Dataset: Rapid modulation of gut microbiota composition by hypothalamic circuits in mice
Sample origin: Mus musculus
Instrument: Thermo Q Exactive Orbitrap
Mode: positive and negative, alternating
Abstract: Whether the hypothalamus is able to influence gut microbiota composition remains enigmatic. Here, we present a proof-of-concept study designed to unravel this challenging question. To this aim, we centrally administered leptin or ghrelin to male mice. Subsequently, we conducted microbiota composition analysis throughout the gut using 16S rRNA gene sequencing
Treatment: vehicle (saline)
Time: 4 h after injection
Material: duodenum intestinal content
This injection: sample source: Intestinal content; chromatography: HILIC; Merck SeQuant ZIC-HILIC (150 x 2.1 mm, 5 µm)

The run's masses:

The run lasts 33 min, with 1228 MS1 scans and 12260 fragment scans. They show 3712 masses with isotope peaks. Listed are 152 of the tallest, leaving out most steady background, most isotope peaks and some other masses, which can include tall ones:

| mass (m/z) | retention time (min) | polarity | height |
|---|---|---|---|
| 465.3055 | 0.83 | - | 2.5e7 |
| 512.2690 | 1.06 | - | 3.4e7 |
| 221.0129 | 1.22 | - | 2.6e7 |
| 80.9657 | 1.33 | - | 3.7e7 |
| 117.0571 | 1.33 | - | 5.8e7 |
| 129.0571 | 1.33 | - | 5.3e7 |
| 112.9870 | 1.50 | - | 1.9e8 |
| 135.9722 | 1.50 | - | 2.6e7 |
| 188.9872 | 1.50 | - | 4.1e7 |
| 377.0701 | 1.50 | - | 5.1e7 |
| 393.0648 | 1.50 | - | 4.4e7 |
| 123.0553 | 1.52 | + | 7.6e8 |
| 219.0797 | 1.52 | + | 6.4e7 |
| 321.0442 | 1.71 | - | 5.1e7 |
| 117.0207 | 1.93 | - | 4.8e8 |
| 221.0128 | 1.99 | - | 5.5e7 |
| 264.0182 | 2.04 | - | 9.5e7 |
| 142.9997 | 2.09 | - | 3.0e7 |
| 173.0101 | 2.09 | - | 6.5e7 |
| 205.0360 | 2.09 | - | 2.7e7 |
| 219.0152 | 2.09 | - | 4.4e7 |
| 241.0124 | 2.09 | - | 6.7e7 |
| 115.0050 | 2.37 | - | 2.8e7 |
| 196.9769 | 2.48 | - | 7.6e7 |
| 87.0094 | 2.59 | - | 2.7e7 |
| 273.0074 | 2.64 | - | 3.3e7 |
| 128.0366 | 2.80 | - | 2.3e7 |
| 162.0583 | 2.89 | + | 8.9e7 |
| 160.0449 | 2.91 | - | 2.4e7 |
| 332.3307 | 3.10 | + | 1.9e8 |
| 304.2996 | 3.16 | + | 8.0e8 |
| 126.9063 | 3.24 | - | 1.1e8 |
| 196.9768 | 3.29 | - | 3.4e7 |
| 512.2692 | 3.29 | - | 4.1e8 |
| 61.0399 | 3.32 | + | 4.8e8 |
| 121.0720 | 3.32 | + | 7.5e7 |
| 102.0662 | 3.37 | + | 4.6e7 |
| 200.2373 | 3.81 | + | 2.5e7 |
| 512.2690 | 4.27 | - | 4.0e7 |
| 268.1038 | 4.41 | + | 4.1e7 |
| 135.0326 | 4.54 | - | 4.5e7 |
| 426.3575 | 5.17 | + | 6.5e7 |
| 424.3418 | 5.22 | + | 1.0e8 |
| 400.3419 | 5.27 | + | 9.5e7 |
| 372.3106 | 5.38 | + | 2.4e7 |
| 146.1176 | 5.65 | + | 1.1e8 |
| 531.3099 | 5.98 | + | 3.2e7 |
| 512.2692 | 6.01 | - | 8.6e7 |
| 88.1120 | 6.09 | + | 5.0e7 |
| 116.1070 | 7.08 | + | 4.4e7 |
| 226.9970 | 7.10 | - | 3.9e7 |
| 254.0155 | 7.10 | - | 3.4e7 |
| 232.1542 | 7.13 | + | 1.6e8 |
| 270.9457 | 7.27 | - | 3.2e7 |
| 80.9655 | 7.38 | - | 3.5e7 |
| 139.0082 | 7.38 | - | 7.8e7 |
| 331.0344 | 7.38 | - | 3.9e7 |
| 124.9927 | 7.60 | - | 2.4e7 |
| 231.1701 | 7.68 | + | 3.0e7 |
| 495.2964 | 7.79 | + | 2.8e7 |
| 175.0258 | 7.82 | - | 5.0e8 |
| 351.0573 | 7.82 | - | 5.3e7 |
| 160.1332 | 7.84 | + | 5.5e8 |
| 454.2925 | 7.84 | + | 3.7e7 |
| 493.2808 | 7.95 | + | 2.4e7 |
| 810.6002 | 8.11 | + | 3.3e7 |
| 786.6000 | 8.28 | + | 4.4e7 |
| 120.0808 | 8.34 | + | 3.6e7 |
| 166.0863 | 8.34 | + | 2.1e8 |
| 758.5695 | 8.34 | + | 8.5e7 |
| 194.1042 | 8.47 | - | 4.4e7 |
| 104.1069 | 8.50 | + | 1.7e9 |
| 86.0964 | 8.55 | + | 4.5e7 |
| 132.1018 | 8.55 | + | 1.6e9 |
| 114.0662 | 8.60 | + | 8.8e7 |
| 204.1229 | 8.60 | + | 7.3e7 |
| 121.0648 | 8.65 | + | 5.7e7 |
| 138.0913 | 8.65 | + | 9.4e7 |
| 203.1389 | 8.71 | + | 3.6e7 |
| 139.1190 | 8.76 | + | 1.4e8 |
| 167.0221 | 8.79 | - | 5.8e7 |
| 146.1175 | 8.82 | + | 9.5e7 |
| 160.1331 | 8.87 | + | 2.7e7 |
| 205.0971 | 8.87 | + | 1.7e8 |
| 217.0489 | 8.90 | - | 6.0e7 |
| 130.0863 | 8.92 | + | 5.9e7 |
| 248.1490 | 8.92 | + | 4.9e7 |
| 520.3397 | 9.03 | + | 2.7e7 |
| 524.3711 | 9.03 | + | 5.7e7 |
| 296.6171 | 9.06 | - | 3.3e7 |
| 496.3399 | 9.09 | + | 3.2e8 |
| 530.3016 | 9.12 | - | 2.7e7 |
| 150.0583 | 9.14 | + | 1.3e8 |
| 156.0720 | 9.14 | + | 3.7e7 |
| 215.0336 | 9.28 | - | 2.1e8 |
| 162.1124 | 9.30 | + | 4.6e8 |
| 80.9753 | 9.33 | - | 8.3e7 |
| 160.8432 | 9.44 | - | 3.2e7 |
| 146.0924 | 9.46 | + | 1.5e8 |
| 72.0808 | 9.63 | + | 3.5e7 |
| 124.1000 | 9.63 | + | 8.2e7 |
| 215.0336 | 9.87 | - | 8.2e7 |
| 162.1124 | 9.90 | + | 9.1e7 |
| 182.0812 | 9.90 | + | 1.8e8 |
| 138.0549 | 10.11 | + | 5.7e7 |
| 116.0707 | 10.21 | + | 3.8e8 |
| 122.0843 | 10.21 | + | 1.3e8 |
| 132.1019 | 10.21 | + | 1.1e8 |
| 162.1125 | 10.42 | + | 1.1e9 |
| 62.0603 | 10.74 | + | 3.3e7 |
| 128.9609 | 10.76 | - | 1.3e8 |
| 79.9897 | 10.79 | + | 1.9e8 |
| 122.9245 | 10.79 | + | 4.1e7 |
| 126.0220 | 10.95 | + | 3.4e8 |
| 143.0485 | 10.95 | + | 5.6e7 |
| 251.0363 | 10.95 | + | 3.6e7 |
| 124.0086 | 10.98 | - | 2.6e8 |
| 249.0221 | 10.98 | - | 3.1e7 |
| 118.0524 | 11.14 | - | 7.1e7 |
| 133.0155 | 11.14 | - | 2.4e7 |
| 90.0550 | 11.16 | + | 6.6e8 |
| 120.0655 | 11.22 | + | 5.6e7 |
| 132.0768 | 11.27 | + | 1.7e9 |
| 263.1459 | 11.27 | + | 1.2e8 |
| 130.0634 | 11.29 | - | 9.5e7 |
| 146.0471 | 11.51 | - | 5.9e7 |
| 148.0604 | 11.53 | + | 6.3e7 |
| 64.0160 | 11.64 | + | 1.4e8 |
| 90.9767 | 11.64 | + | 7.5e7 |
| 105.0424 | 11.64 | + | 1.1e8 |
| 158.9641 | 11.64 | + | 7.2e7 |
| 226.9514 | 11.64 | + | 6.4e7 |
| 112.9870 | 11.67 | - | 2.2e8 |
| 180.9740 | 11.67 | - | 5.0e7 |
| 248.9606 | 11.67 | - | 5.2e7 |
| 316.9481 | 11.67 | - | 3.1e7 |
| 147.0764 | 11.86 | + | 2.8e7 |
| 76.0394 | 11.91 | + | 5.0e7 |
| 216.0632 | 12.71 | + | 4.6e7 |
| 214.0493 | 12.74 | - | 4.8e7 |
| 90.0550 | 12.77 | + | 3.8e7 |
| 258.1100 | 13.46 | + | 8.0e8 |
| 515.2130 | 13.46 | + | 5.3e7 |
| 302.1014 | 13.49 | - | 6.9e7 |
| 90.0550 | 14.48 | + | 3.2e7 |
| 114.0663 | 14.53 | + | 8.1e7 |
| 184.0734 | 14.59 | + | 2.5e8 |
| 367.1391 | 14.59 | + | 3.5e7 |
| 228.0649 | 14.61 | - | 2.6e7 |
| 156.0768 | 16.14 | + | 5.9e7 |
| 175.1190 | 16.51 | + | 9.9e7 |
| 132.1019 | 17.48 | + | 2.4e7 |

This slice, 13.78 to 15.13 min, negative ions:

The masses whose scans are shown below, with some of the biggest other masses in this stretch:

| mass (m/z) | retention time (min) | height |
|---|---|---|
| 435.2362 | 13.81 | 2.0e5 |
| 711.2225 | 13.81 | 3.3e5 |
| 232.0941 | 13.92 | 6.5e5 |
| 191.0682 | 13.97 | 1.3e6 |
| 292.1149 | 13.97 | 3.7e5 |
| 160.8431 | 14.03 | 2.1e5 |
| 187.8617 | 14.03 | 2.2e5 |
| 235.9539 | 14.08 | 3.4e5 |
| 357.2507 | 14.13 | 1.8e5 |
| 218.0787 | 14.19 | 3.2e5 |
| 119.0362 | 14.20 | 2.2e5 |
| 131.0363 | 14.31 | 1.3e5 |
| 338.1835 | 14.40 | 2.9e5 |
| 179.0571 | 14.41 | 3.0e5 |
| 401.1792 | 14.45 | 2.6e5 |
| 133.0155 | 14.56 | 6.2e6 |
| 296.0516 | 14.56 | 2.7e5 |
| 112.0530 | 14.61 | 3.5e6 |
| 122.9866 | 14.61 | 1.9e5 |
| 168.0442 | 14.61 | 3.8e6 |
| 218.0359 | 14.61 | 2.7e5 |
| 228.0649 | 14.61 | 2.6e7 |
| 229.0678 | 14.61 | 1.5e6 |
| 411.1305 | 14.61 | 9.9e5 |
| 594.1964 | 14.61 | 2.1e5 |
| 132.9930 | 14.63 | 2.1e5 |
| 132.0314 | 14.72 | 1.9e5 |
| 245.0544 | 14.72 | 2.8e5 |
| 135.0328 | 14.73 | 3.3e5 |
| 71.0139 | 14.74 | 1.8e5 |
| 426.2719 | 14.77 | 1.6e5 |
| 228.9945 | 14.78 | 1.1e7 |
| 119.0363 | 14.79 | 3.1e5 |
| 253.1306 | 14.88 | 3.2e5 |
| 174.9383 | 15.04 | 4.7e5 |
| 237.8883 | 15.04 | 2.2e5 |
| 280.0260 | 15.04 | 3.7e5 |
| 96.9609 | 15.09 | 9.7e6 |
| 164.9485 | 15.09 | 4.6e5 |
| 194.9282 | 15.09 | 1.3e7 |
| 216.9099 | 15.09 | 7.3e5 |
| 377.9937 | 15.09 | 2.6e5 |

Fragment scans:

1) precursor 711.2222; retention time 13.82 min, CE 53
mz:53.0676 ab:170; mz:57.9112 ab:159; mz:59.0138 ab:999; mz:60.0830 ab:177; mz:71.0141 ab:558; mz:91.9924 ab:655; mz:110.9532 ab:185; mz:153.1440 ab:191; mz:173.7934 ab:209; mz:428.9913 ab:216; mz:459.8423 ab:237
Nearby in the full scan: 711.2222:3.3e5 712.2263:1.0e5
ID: Fragments with one fitting formula: 71.0141 C3H3O2-, 59.0138 C2H3O2-. Formula: undetermined. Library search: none.

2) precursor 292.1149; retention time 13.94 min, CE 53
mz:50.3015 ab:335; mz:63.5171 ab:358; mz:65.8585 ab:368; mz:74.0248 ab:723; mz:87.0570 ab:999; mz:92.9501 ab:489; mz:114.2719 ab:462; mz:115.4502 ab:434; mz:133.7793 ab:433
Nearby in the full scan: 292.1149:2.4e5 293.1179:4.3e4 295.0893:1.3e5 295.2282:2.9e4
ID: Best ion formula, uncertain: C10H18N3O7-. Much of the strong signal is not assigned to this ion.

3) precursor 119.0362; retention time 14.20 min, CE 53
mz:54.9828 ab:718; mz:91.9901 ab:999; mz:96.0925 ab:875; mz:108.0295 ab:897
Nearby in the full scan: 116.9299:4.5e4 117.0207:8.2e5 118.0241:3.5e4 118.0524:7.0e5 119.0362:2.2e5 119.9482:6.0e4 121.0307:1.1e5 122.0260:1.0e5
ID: Best ion formula, uncertain: C5H3N4-. Much of the strong signal is not assigned to this ion.

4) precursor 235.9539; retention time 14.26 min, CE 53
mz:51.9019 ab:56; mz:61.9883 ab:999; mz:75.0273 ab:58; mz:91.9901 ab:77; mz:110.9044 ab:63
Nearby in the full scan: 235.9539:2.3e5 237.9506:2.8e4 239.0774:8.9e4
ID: Tentative formulas, best first: C5H3ClN3O4S- 0.12. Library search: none.

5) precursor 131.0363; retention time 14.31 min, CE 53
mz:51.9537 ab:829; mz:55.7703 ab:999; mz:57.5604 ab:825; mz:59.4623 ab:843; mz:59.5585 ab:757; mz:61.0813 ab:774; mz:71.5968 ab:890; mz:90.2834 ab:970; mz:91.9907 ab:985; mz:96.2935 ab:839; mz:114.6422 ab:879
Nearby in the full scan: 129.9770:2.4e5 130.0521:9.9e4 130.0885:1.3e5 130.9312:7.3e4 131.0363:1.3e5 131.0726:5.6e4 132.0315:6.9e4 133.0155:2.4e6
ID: Best ion formula, uncertain: C6H3N4-. Much of the strong signal is not assigned to this ion. The spectrum may be mixed.

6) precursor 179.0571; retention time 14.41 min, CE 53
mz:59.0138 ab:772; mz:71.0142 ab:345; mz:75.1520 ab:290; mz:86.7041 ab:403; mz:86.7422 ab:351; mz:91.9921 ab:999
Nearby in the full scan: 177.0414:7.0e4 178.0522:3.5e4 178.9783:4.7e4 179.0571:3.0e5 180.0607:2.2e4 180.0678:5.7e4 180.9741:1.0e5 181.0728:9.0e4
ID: Best ion formula, uncertain: C6H11O6-. Much of the strong signal is not assigned to this ion.

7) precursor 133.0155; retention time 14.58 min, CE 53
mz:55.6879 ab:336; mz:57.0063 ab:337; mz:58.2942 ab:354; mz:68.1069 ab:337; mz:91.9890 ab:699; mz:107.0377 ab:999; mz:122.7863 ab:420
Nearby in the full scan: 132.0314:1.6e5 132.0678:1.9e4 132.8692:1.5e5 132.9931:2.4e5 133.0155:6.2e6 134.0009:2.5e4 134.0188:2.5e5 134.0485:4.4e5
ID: Best ion formula, uncertain: C5HN4O-. A better scan would help confirm this. Much of the strong signal is not assigned to this ion.

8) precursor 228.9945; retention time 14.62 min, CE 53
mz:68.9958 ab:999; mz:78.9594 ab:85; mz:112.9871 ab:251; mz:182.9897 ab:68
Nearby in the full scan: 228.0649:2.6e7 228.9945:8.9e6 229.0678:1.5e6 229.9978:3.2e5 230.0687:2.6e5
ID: Best ion formula, uncertain: C4H3F6O4-.
Annotated peaks: 68.9958 = CF3- | 182.9897 = C3HF6O2- (CH2O2 lost)

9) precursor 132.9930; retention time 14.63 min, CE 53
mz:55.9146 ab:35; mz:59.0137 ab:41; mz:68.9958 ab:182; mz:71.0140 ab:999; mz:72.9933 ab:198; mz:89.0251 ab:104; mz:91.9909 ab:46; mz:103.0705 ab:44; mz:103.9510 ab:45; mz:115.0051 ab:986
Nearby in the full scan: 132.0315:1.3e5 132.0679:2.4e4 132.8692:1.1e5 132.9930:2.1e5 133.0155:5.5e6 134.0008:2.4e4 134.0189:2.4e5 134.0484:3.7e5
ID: Fragments with one fitting formula: 71.0140 C3H3O2-. Formula: undetermined. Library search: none. The spectrum may be mixed.

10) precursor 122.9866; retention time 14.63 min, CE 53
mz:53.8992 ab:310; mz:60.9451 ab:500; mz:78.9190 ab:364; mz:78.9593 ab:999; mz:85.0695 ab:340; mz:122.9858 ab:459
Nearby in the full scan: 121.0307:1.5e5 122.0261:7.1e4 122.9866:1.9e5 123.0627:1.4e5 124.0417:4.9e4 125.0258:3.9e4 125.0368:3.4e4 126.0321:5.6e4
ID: Likely inorganic or metal-containing ion.

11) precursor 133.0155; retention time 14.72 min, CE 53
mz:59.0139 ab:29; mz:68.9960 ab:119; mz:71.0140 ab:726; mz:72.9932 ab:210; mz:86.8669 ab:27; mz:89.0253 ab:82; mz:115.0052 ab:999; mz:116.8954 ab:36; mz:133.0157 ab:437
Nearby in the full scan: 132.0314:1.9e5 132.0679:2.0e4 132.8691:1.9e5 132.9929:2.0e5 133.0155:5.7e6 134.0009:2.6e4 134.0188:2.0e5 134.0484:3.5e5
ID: Best ion formula, uncertain: C5HN4O-. A better scan would help confirm this.

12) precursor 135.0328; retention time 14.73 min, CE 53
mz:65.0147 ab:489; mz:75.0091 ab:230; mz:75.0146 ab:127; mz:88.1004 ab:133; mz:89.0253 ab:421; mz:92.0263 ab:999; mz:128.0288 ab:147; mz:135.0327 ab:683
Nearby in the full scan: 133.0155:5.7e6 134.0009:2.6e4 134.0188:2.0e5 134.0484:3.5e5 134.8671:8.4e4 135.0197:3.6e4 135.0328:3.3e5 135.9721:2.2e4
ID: Precursor loses HNCO to 92.0263. Formula: undetermined. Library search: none.

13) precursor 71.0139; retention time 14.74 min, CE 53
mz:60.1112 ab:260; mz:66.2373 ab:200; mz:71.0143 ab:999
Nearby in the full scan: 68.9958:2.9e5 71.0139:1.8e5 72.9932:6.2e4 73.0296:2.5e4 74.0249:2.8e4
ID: Best ion formula, uncertain: C3H3O2-. Possibly formed in the source.

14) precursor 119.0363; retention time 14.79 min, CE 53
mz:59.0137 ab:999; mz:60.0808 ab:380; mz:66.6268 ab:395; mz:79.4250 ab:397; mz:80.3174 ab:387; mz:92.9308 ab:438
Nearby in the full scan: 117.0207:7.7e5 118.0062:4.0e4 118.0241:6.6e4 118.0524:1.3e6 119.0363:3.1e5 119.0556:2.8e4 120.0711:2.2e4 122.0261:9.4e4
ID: Best ion formula, uncertain: C5H3N4-. Much of the strong signal is not assigned to this ion.

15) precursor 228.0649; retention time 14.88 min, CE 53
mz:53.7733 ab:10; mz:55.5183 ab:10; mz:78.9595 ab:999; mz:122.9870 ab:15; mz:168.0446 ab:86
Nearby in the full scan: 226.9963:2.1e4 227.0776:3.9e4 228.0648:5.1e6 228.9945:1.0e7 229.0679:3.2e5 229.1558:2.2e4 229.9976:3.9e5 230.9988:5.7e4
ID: [M+HCOO]- of C5H14NO4P, probably Phosphocholine, C[N+](C)(C)CCOP(=O)([O-])O.
Ranked candidates: Phosphocholine, C[N+](C)(C)CCOP(=O)([O-])O as [M+HCOO]-, p=0.86 | Demanyl phosphate, CN(C)CCOP(=O)(O)O as [M+CH3COO]-, p=0.03 | not listed, p=0.11
Annotated peaks: 78.9595 = O3P- metaphosphate

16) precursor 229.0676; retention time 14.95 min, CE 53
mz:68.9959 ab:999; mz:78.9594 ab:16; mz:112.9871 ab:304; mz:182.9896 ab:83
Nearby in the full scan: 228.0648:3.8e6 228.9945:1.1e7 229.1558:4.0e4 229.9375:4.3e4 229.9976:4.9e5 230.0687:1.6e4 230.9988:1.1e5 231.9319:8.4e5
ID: The ion is C6H15NO6P-. The selected precursor is its M+1 isotope peak. The spectrum may be mixed.

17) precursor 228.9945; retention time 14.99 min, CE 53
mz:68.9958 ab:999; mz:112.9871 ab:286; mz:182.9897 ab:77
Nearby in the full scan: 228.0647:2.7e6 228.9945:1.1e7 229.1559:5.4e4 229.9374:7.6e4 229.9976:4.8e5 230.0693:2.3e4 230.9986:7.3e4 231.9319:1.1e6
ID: Best ion formula, uncertain: C4H3F6O4-.
Annotated peaks: 68.9958 = CF3- | 182.9897 = C3HF6O2- (CH2O2 lost)

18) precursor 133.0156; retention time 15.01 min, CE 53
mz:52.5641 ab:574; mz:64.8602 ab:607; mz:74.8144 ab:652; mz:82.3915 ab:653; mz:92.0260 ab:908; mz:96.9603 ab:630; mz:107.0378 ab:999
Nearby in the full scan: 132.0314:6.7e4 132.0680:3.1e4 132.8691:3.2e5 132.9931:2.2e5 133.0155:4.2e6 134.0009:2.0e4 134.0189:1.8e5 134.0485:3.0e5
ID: Best ion formula, uncertain: C5HN4O-. A better scan would help confirm this. Much of the strong signal is not assigned to this ion.

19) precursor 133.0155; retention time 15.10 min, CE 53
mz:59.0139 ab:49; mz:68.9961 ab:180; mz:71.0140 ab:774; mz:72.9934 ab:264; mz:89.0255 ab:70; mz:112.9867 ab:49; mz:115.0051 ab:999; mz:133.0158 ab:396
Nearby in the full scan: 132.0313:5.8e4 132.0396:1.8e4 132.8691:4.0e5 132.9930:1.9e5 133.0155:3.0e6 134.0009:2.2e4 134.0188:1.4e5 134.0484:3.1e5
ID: Best ion formula, uncertain: C5HN4O-. A better scan would help confirm this.

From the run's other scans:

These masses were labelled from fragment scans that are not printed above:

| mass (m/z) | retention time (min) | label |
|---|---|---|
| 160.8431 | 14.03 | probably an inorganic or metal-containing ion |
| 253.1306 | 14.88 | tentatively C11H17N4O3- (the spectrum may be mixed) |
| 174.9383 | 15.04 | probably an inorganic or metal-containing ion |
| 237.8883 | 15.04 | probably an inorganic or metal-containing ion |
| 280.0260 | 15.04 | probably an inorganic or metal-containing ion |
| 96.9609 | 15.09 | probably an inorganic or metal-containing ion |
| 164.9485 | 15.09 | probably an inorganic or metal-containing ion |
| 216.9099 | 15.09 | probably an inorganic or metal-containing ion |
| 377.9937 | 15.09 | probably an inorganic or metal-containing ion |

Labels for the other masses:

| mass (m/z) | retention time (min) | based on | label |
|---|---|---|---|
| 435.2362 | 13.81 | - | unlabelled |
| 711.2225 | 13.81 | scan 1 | unlabelled |
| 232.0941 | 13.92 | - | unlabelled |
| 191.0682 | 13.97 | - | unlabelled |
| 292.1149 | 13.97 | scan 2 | tentatively C10H18N3O7- (the spectrum may be mixed) |
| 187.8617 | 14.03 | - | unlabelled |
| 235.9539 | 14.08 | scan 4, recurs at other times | unlabelled (perhaps background, or a peak's tail) |
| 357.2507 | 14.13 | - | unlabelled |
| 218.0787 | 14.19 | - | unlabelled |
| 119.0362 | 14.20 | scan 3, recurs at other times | tentatively C5H3N4- (the spectrum may be mixed) (perhaps background, or a peak's tail) |
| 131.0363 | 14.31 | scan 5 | tentatively C6H3N4- (the spectrum may be mixed) |
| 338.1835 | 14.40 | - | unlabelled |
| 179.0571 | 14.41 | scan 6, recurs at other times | tentatively C6H11O6- (the spectrum may be mixed) (perhaps background, or a peak's tail) |
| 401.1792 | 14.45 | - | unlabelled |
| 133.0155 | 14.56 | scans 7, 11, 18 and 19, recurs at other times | tentatively C5HN4O- (the spectrum may be mixed) (perhaps background, or a peak's tail) |
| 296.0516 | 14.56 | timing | probably [M+HCOO+HCOONa]- of the molecule that gives 228.0649 (likely Phosphocholine) |
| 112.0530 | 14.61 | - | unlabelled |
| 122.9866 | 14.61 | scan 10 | probably an inorganic or metal-containing ion |
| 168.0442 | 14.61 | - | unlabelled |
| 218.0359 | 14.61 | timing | probably [M+Cl]- of the molecule that gives 228.0649 (likely Phosphocholine) |
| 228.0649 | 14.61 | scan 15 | likely Phosphocholine, C5H14NO4P [M+HCOO]- |
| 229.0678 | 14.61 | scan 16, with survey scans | probably an isotope peak of 228.0649 |
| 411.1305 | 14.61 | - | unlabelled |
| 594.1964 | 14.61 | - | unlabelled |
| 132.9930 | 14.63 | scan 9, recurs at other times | unlabelled (perhaps background, or a peak's tail) |
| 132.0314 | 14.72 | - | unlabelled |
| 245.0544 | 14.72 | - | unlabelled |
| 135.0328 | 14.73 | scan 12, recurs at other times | unlabelled (perhaps background, or a peak's tail) |
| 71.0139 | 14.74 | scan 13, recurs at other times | tentatively C3H3O2- (perhaps background, or a peak's tail) |
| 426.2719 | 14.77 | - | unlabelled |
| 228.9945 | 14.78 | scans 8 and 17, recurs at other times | tentatively C4H3F6O4- (perhaps background, or a peak's tail) |
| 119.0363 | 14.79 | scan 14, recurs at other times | tentatively C5H3N4- (the spectrum may be mixed) (perhaps background, or a peak's tail) |
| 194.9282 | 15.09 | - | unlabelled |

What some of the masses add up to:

- At 14.61 min, 3 masses probably come from one molecule, likely Phosphocholine (C5H14NO4P): 228.0649 [M+HCOO]-, 218.0359 [M+Cl]- and 296.0516 [M+HCOO+HCOONa]-.